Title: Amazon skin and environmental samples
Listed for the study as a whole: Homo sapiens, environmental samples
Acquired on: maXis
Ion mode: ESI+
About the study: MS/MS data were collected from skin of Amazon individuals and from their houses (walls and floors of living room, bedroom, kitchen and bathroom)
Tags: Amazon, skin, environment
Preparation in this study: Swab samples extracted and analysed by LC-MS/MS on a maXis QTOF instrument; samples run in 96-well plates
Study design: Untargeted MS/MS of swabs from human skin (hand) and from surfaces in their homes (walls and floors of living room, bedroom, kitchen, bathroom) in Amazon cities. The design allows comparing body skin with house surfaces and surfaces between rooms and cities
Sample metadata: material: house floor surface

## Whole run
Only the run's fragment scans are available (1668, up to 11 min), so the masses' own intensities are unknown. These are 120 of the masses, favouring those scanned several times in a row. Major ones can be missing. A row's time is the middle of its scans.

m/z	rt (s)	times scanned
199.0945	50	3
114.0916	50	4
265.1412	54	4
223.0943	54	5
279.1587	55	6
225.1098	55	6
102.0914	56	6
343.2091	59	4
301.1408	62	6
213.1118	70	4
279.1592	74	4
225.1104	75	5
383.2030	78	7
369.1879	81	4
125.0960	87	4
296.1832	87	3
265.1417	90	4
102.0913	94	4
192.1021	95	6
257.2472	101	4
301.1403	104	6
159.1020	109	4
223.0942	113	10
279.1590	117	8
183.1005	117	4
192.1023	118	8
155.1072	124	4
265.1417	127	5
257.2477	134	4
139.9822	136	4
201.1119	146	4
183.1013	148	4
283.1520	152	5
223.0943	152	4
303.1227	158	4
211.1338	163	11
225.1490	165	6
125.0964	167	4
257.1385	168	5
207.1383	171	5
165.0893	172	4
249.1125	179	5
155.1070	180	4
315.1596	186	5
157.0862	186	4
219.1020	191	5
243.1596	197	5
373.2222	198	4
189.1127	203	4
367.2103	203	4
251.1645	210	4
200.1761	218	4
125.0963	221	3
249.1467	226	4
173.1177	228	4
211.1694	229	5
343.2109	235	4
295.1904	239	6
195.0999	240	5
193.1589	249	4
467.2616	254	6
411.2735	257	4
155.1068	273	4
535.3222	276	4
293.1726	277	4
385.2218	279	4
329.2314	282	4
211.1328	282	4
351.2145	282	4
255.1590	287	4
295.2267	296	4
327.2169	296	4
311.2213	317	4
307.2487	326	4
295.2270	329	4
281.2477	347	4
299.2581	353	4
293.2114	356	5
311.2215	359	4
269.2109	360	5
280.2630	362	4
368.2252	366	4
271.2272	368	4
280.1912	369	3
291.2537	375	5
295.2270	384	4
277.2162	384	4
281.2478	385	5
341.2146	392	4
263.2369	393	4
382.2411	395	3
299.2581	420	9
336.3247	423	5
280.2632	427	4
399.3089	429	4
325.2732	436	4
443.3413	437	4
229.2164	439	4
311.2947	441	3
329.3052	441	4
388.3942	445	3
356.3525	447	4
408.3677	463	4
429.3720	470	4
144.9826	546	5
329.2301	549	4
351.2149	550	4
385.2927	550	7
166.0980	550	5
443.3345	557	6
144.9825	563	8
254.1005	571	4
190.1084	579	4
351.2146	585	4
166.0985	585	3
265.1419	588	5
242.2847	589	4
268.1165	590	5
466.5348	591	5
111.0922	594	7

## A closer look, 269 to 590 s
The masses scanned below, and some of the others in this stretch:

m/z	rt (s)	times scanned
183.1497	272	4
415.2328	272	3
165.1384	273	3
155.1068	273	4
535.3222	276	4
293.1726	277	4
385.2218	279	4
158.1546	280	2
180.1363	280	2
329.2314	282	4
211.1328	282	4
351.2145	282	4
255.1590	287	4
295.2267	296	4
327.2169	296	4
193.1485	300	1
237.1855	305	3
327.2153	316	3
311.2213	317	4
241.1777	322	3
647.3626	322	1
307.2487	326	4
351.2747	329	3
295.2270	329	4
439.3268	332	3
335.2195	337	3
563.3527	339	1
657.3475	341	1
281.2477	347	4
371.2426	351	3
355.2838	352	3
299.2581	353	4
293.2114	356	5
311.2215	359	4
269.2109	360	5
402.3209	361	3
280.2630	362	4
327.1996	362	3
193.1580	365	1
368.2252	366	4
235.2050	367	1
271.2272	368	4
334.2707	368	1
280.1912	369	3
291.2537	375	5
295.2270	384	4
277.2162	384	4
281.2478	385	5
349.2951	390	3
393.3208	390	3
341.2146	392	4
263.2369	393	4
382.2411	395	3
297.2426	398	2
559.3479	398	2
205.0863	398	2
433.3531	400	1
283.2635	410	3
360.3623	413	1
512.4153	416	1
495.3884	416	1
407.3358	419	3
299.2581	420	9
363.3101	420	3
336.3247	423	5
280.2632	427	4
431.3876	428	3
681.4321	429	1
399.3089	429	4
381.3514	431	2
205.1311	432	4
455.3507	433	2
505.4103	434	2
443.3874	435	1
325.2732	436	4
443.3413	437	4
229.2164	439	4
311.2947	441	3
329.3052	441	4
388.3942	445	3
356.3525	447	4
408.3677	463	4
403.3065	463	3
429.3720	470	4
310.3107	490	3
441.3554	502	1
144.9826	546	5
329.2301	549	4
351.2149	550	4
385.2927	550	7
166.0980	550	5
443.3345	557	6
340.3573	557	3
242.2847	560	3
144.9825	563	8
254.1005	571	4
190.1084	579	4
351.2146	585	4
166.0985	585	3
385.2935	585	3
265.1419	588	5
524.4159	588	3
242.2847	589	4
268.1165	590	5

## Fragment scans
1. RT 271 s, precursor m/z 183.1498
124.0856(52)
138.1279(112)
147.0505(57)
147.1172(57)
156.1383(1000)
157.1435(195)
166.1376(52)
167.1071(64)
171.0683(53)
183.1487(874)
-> Likely formula C10H18N2O ([M+H]+, ion C10H19N2O+).
Annotated peaks:
183.1487 C10H19N2O+ (precursor)
156.1383 C9H18NO+ (loss of HCN)
138.1279 C9H16N+ (loss of CH3NO)

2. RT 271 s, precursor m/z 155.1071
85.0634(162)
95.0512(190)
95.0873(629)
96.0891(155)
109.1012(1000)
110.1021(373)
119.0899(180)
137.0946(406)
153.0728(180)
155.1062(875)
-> Composition C9H15O2+; not identified further. A better scan would help confirm this.

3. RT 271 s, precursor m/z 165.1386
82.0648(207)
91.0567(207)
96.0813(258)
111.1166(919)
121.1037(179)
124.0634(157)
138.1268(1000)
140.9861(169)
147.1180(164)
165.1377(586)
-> Likely formula C10H16N2 ([M+H]+, ion C10H17N2+). A better scan would help confirm this.
Chance of each structure for C10H16N2 [M+H]+:
C1=C(C2=NCCCC2)CCCN1 0.08
1-azabicyclo[4.3.1]decane-8-carbonitrile, N#CC1CC2CCCCN(C1)C2 0.06
decanedinitrile, N#CCCCCCCCCC#N 0.04
other 0.82
Annotated peaks:
165.1377 C10H17N2+ (precursor)
138.1268 C9H16N+ (loss of HCN)
111.1166 C8H15+ (loss of C2H2N2)
96.0813 C6H10N+ (loss of C4H7N)
82.0648 C5H8N+ (loss of C5H9N)

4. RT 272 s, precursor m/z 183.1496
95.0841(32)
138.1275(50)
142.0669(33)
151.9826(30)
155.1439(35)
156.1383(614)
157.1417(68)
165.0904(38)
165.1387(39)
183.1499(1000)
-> Likely formula C10H18N2O ([M+H]+, ion C10H19N2O+).
Annotated peaks:
183.1499 C10H19N2O+ (precursor)
165.1387 C10H17N2+ (loss of H2O)
156.1383 C9H18NO+ (loss of HCN)
138.1275 C9H16N+ (loss of CH3NO)

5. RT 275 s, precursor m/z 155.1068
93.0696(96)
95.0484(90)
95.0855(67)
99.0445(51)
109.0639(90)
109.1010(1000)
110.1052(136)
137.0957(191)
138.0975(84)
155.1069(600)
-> Composition C9H15O2+; not identified further.
Annotated peaks:
155.1069 C9H15O2+ (precursor)
137.0957 C9H13O+ (loss of H2O)
109.1010 C8H13+ (loss of CH2O2)
109.0639 C7H9O+ (loss of C2H6O)
99.0445 C5H7O2+ (loss of C4H8)
95.0855 C7H11+ (loss of C2H4O2)
95.0484 C6H7O+ (loss of C3H8O)
93.0696 C7H9+ (loss of C2H6O2)

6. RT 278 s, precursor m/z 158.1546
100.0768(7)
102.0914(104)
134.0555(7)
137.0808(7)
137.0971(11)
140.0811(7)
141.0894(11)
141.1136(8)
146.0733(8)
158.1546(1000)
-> Tentative composition C9H20NO+.
Annotated peaks:
158.1546 C9H20NO+ (precursor)
102.0914 C5H12NO+ (loss of C4H8)

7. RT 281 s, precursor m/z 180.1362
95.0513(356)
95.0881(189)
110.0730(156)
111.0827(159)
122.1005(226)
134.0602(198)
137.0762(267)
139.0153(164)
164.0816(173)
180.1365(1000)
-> Tentative composition C9H19NNaO+. Another ion of the same compound would help confirm this. Some main peaks are unassigned, so the spectrum may be mixed.

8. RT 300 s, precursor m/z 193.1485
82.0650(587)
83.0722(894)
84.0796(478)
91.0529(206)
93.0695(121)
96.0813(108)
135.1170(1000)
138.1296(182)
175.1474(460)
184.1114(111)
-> Unassigned.

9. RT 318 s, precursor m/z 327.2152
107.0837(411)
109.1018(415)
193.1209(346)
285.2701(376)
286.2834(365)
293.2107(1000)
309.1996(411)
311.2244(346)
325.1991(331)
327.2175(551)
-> Tentative composition C18H31O5+. A better scan would help confirm this. Some main peaks are unassigned, so the spectrum may be mixed.

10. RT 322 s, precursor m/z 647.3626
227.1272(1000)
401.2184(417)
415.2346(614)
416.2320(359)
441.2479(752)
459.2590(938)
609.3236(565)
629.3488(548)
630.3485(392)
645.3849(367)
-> Precursor loses H2O to 629.3488.

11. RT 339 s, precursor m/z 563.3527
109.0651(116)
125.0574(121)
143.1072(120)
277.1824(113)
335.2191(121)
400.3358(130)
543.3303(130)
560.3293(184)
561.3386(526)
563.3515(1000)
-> Small ions: 143.1072 C8H15O2+, 109.0651 C7H9O+.

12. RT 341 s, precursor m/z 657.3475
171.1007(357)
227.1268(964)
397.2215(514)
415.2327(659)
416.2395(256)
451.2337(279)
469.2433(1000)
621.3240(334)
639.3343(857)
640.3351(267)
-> Precursor loses H2O to 639.3343, 2 H2O to 621.3240. Candidate ion formulas, none certain: C33H53O13+ 0.80; C38H49N4O4S+ 0.11. The first would be C33H52O13 as [M+H]+. Assuming C33H53O13+: assigned ions: 639.3343 C33H51O12+, 621.3240 C33H49O11+, 469.2433 C24H37O9+, 451.2337 C24H35O8+, 415.2327 C21H35O8+, 397.2215 C21H33O7+, 227.1268 C12H19O4+, 171.1007 C9H15O3+.

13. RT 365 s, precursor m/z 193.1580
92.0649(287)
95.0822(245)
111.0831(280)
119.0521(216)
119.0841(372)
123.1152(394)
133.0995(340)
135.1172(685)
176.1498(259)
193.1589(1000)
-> Tentative composition C13H21O+. Some main peaks are unassigned, so the spectrum may be mixed.

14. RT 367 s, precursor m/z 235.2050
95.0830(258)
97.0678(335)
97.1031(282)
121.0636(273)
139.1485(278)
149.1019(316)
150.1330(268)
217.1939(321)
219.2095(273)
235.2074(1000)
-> Tentative composition C16H27O+. Some main peaks are unassigned, so the spectrum may be mixed.

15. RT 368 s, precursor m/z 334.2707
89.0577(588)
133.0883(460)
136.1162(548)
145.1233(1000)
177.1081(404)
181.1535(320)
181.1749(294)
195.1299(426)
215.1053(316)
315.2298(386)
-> Small ions: 145.1233 C8H17O2+.

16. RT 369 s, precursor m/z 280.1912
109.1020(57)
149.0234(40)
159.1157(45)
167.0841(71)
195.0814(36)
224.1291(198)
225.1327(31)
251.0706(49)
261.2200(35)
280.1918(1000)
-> Likely formula C16H25NO3 ([M+H]+, ion C16H26NO3+).

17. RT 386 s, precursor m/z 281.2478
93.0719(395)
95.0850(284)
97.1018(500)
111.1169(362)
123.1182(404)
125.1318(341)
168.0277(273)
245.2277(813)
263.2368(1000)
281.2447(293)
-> Composition C18H33O2+; not identified further.
Annotated peaks:
281.2447 C18H33O2+ (precursor)
263.2368 C18H31O+ (loss of H2O)
245.2277 C18H29+ (loss of 2 H2O)
125.1318 C9H17+
111.1169 C8H15+
97.1018 C7H13+
95.0850 C7H11+

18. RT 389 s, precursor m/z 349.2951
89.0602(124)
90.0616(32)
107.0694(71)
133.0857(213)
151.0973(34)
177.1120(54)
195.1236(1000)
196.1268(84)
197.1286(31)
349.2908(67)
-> Likely formula C19H40O5 ([M+H]+, ion C19H41O5+). Likely class: Organooxygen compounds.
Chance of each structure for C19H40O5 [M+H]+:
2-[2-[2-(2-undecoxyethoxy)ethoxy]ethoxy]ethanol, CCCCCCCCCCCOCCOCCOCCOCCO 0.07
2-[2-[2-(2-undecan-2-yloxyethoxy)ethoxy]ethoxy]ethanol, CCCCCCCCCC(C)OCCOCCOCCOCCO 0.06
other 0.87
Annotated peaks:
349.2908 C19H41O5+ (precursor)
195.1236 C8H19O5+
107.0694 C4H11O3+

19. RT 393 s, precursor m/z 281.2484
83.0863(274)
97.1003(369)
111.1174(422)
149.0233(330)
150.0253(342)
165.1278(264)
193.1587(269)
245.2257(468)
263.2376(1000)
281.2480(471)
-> Composition C18H33O2+; not identified further. Likely class: Fatty Acyls.
Annotated peaks:
281.2480 C18H33O2+ (precursor)
263.2376 C18H31O+ (loss of H2O)
245.2257 C18H29+ (loss of 2 H2O)
193.1587 C13H21O+ (loss of C5H12O)
165.1278 C11H17O+
111.1174 C8H15+
97.1003 C7H13+
83.0863 C6H11+

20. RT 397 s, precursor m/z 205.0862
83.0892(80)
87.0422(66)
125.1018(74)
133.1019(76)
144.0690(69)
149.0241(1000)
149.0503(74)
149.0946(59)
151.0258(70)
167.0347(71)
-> Composition C12H13O3+; not identified further.
Annotated peaks:
149.0241 C8H5O3+ (loss of C4H8)
133.1019 C10H13+ (loss of C2O3)

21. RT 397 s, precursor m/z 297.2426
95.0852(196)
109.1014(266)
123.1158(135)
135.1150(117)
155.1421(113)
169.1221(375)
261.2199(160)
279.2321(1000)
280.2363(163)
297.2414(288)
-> Composition C18H33O3+; not identified further.
Annotated peaks:
297.2414 C18H33O3+ (precursor)
279.2321 C18H31O2+ (loss of H2O)
261.2199 C18H29O+ (loss of 2 H2O)
169.1221 C10H17O2+
155.1421 C10H19O+
123.1158 C9H15+
109.1014 C8H13+
95.0852 C7H11+

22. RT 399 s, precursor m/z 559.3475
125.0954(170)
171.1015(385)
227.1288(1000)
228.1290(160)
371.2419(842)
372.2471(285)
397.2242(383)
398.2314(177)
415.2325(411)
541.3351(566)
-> Tentative composition C29H51O10+.
Annotated peaks:
541.3351 C29H49O9+ (loss of H2O)
415.2325 C21H35O8+
398.2314 C21H34O7+•
397.2242 C21H33O7+
371.2419 C20H35O6+
227.1288 C12H19O4+
171.1015 C9H15O3+
125.0954 C8H13O+

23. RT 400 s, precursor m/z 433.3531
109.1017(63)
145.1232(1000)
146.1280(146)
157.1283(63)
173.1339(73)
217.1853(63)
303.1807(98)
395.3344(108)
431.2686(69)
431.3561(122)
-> Tentative composition C24H49O6+.
Annotated peaks:
145.1232 C8H17O2+
109.1017 C8H13+

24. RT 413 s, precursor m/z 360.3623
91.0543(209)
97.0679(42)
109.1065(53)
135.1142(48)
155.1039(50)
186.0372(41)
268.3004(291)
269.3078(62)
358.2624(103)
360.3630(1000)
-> Tentatively Cetalkonium, CCCCCCCCCCCCCCCC[N+](C)(C)Cc1ccccc1 or a related isomer (C25H46N, [M]+).

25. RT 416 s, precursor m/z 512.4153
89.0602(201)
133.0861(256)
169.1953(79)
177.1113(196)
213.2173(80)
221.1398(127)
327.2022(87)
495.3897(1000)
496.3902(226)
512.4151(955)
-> Tentatively Dodecylheptaglycol, CCCCCCCCCCCCOCCOCCOCCOCCOCCOCCOCCO or a related isomer (C26H54O8, [M+NH4]+). Likely class: Organooxygen compounds.
Annotated peaks:
512.4151 C26H58NO8+ (precursor)
495.3897 C26H55O8+ (loss of NH3)
327.2022 C14H31O8+
221.1398 C10H21O5+
177.1113 C8H17O4+
169.1953 C12H25+
133.0861 C6H13O3+
89.0602 C4H9O2+

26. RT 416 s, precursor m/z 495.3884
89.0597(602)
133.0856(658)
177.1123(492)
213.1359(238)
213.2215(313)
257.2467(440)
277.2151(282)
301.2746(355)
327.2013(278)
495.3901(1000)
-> Comes out with scan 25, and together they fit one molecule, C26H54O8, as [M+NH4]+ there and [M+H]+ here. That would make the ion C26H55O8+.

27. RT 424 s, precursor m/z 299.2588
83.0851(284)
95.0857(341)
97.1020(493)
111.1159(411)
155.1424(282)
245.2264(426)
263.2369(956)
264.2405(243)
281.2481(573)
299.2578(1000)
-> Composition C18H35O3+; not identified further.
Annotated peaks:
299.2578 C18H35O3+ (precursor)
281.2481 C18H33O2+ (loss of H2O)
263.2369 C18H31O+ (loss of 2 H2O)
245.2264 C18H29+ (loss of 3 H2O)
155.1424 C10H19O+
111.1159 C8H15+
97.1020 C7H13+
95.0857 C7H11+
83.0851 C6H11+

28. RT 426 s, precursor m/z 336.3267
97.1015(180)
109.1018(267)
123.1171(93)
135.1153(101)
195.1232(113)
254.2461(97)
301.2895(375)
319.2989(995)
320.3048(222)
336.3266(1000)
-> Composition C22H42NO+; not identified further.
Annotated peaks:
336.3266 C22H42NO+ (precursor)
319.2989 C22H39O+ (loss of NH3)
301.2895 C22H37+ (loss of H2O + NH3)
123.1171 C9H15+
109.1018 C8H13+
97.1015 C7H13+

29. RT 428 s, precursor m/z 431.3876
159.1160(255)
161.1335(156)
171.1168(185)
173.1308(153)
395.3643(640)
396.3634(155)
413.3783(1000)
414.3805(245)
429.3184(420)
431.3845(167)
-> Tentative composition C29H51O2+.

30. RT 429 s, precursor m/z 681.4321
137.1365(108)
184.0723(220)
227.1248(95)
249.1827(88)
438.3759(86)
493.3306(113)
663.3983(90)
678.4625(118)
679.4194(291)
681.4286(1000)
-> No confident match or formula.

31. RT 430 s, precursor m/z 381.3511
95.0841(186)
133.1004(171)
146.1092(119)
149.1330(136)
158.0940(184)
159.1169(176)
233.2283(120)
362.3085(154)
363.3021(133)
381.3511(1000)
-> Tentative composition C28H45+. A better scan would help confirm this.

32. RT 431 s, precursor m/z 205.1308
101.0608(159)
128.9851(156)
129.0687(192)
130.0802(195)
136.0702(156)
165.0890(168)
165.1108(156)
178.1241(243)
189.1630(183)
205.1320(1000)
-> Tentative composition C10H18N2NaO+. Another ion of the same compound would help confirm this.

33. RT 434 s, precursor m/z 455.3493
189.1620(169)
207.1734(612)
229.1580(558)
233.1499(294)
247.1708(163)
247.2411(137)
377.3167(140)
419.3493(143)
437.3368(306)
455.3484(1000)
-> Precursor loses H2O to 437.3368. Candidate ion formulas, none certain: C28H48NaO3+ 0.13.

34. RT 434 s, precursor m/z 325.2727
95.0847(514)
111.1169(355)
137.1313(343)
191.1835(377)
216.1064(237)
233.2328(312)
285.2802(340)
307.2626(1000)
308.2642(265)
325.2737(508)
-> Tentative composition C20H37O3+. Some main peaks are unassigned, so the spectrum may be mixed.

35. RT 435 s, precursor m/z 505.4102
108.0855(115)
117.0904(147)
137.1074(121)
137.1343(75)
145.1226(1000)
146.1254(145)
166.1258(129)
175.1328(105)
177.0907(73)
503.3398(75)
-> Tentative composition C28H57O7+.
Annotated peaks:
177.0907 C11H13O2+
175.1328 C9H19O3+
145.1226 C8H17O2+
117.0904 C6H13O2+

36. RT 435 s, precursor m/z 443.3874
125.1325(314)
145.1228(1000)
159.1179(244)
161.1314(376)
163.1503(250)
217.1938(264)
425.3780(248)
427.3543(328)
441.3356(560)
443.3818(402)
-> Tentative composition C30H51O2+.
Chance of each structure for C30H50O2 [M+H]+:
Betulin, C=C(C)C1CCC2(CO)CCC3(C)C(CCC4C5(C)CCC(O)C(C)(C)C5CCC43C)C12 0.06
Calenduladiol, C=C(C)C1CCC2(C)C(O)CC3(C)C(CCC4C5(C)CCC(O)C(C)(C)C5CCC43C)C12 0.05
Cycloart-22-ene-3,25-diol, CC(C=CCC(C)(C)O)C1CCC2(C)C3CCC4C(C)(C)C(O)CCC45CC35CCC12C 0.04
other 0.85
Annotated peaks:
427.3543 C29H47O2+ (loss of CH4)
425.3780 C30H49O+ (loss of H2O)
217.1938 C16H25+
161.1314 C12H17+
145.1228 C8H17O2+
125.1325 C9H17+

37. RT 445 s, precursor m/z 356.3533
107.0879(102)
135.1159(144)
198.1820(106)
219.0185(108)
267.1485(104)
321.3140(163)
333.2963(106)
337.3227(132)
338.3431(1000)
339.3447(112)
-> Composition C22H46NO2+; not identified further.
Annotated peaks:
338.3431 C22H44NO+ (loss of H2O)
321.3140 C22H41O+ (loss of H2O + NH3)
135.1159 C10H15+

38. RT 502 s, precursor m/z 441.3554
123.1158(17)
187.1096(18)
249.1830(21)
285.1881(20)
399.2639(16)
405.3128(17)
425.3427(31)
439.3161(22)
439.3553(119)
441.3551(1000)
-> Tentative composition C24H50NaO5+. Another ion of the same compound would help confirm this.

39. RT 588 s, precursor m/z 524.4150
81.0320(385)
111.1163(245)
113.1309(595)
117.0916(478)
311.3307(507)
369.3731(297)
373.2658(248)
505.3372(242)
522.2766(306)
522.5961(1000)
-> Small ions: 117.0916 C6H13O2+, 111.1163 C8H15+.

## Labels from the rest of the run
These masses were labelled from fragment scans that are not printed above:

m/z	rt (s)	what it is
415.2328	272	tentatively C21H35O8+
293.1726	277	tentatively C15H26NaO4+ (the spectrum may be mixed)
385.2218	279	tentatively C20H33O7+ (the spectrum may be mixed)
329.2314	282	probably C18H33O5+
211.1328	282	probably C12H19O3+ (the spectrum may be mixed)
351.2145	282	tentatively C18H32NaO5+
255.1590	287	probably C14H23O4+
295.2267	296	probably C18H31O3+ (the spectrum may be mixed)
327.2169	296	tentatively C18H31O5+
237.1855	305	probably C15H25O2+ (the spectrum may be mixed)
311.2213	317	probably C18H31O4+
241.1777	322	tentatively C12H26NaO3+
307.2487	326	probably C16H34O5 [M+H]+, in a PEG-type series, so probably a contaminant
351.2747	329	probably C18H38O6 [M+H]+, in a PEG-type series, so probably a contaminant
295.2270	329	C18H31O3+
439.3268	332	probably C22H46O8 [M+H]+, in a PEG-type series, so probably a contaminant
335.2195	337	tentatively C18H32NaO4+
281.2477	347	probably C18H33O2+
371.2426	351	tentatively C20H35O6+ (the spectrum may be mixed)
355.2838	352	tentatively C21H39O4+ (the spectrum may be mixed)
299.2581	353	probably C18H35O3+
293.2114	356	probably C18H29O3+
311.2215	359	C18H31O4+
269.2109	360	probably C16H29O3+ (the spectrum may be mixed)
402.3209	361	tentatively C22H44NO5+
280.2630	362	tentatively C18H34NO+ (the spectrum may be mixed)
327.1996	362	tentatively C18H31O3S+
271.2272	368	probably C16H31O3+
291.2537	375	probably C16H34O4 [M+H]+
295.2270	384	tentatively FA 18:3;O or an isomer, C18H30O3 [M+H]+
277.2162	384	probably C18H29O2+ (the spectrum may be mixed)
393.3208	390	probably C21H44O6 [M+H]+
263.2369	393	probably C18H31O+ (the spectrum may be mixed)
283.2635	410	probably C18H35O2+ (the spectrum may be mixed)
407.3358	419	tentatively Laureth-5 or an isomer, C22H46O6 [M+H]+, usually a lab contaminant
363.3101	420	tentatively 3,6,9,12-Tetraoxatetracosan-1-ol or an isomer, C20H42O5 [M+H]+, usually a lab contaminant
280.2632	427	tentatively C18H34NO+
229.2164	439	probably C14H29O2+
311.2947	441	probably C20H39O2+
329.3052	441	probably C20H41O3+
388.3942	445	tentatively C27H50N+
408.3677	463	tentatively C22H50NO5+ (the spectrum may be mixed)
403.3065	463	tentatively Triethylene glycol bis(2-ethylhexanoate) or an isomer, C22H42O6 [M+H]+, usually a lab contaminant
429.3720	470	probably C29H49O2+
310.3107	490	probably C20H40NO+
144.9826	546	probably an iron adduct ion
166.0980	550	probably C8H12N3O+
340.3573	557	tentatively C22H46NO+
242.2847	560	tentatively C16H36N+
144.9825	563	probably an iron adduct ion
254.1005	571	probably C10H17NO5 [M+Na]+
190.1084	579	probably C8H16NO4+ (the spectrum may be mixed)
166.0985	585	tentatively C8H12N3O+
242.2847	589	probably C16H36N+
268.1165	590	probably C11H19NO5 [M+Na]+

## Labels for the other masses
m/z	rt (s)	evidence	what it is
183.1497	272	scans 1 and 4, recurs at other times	probably C10H18N2O [M+H]+ (perhaps background, or a peak's tail)
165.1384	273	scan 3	probably C10H16N2 [M+H]+
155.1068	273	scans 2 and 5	probably C9H15O2+
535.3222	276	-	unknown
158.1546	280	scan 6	tentatively C9H20NO+
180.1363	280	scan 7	tentatively C9H19NNaO+ (the spectrum may be mixed)
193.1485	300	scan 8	unknown
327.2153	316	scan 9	tentatively C18H31O5+ (the spectrum may be mixed)
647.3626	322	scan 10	unknown
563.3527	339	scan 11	unknown
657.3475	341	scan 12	unknown
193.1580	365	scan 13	tentatively C13H21O+ (the spectrum may be mixed)
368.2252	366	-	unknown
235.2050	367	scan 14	tentatively C16H27O+ (the spectrum may be mixed)
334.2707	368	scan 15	unknown
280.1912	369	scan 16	probably C16H25NO3 [M+H]+
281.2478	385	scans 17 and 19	C18H33O2+
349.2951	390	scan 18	probably C19H40O5 [M+H]+
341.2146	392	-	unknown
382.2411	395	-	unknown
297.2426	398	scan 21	C18H33O3+
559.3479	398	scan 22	tentatively C29H51O10+
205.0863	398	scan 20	C12H13O3+
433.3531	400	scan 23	tentatively C24H49O6+
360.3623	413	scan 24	tentatively Cetalkonium or an isomer, C25H46N [M]+, usually a lab contaminant
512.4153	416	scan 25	tentatively Dodecylheptaglycol or an isomer, C26H54O8 [M+NH4]+, usually a lab contaminant
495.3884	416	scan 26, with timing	probably [M+H]+ of the molecule that gives 512.4153 (tentatively Dodecylheptaglycol or an isomer), usually a lab contaminant
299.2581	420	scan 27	C18H35O3+
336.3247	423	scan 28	C22H42NO+
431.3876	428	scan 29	tentatively C29H51O2+
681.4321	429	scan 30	unknown
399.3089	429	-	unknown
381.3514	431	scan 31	tentatively C28H45+
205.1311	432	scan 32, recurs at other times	tentatively C10H18N2NaO+ (perhaps background, or a peak's tail)
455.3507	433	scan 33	unknown
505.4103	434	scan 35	tentatively C28H57O7+
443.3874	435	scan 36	tentatively C30H51O2+
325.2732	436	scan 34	tentatively C20H37O3+ (the spectrum may be mixed)
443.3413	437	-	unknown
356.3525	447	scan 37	C22H46NO2+
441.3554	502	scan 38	tentatively C24H50NaO5+
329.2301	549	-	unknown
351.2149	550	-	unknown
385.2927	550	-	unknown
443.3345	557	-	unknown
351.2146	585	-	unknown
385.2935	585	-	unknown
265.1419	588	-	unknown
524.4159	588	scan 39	unknown

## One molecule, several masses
- At 416 s, 2 masses probably come from one molecule, tentatively Dodecylheptaglycol or an isomer (C26H54O8), usually a lab contaminant: 512.4153 [M+NH4]+ and 495.3884 [M+H]+.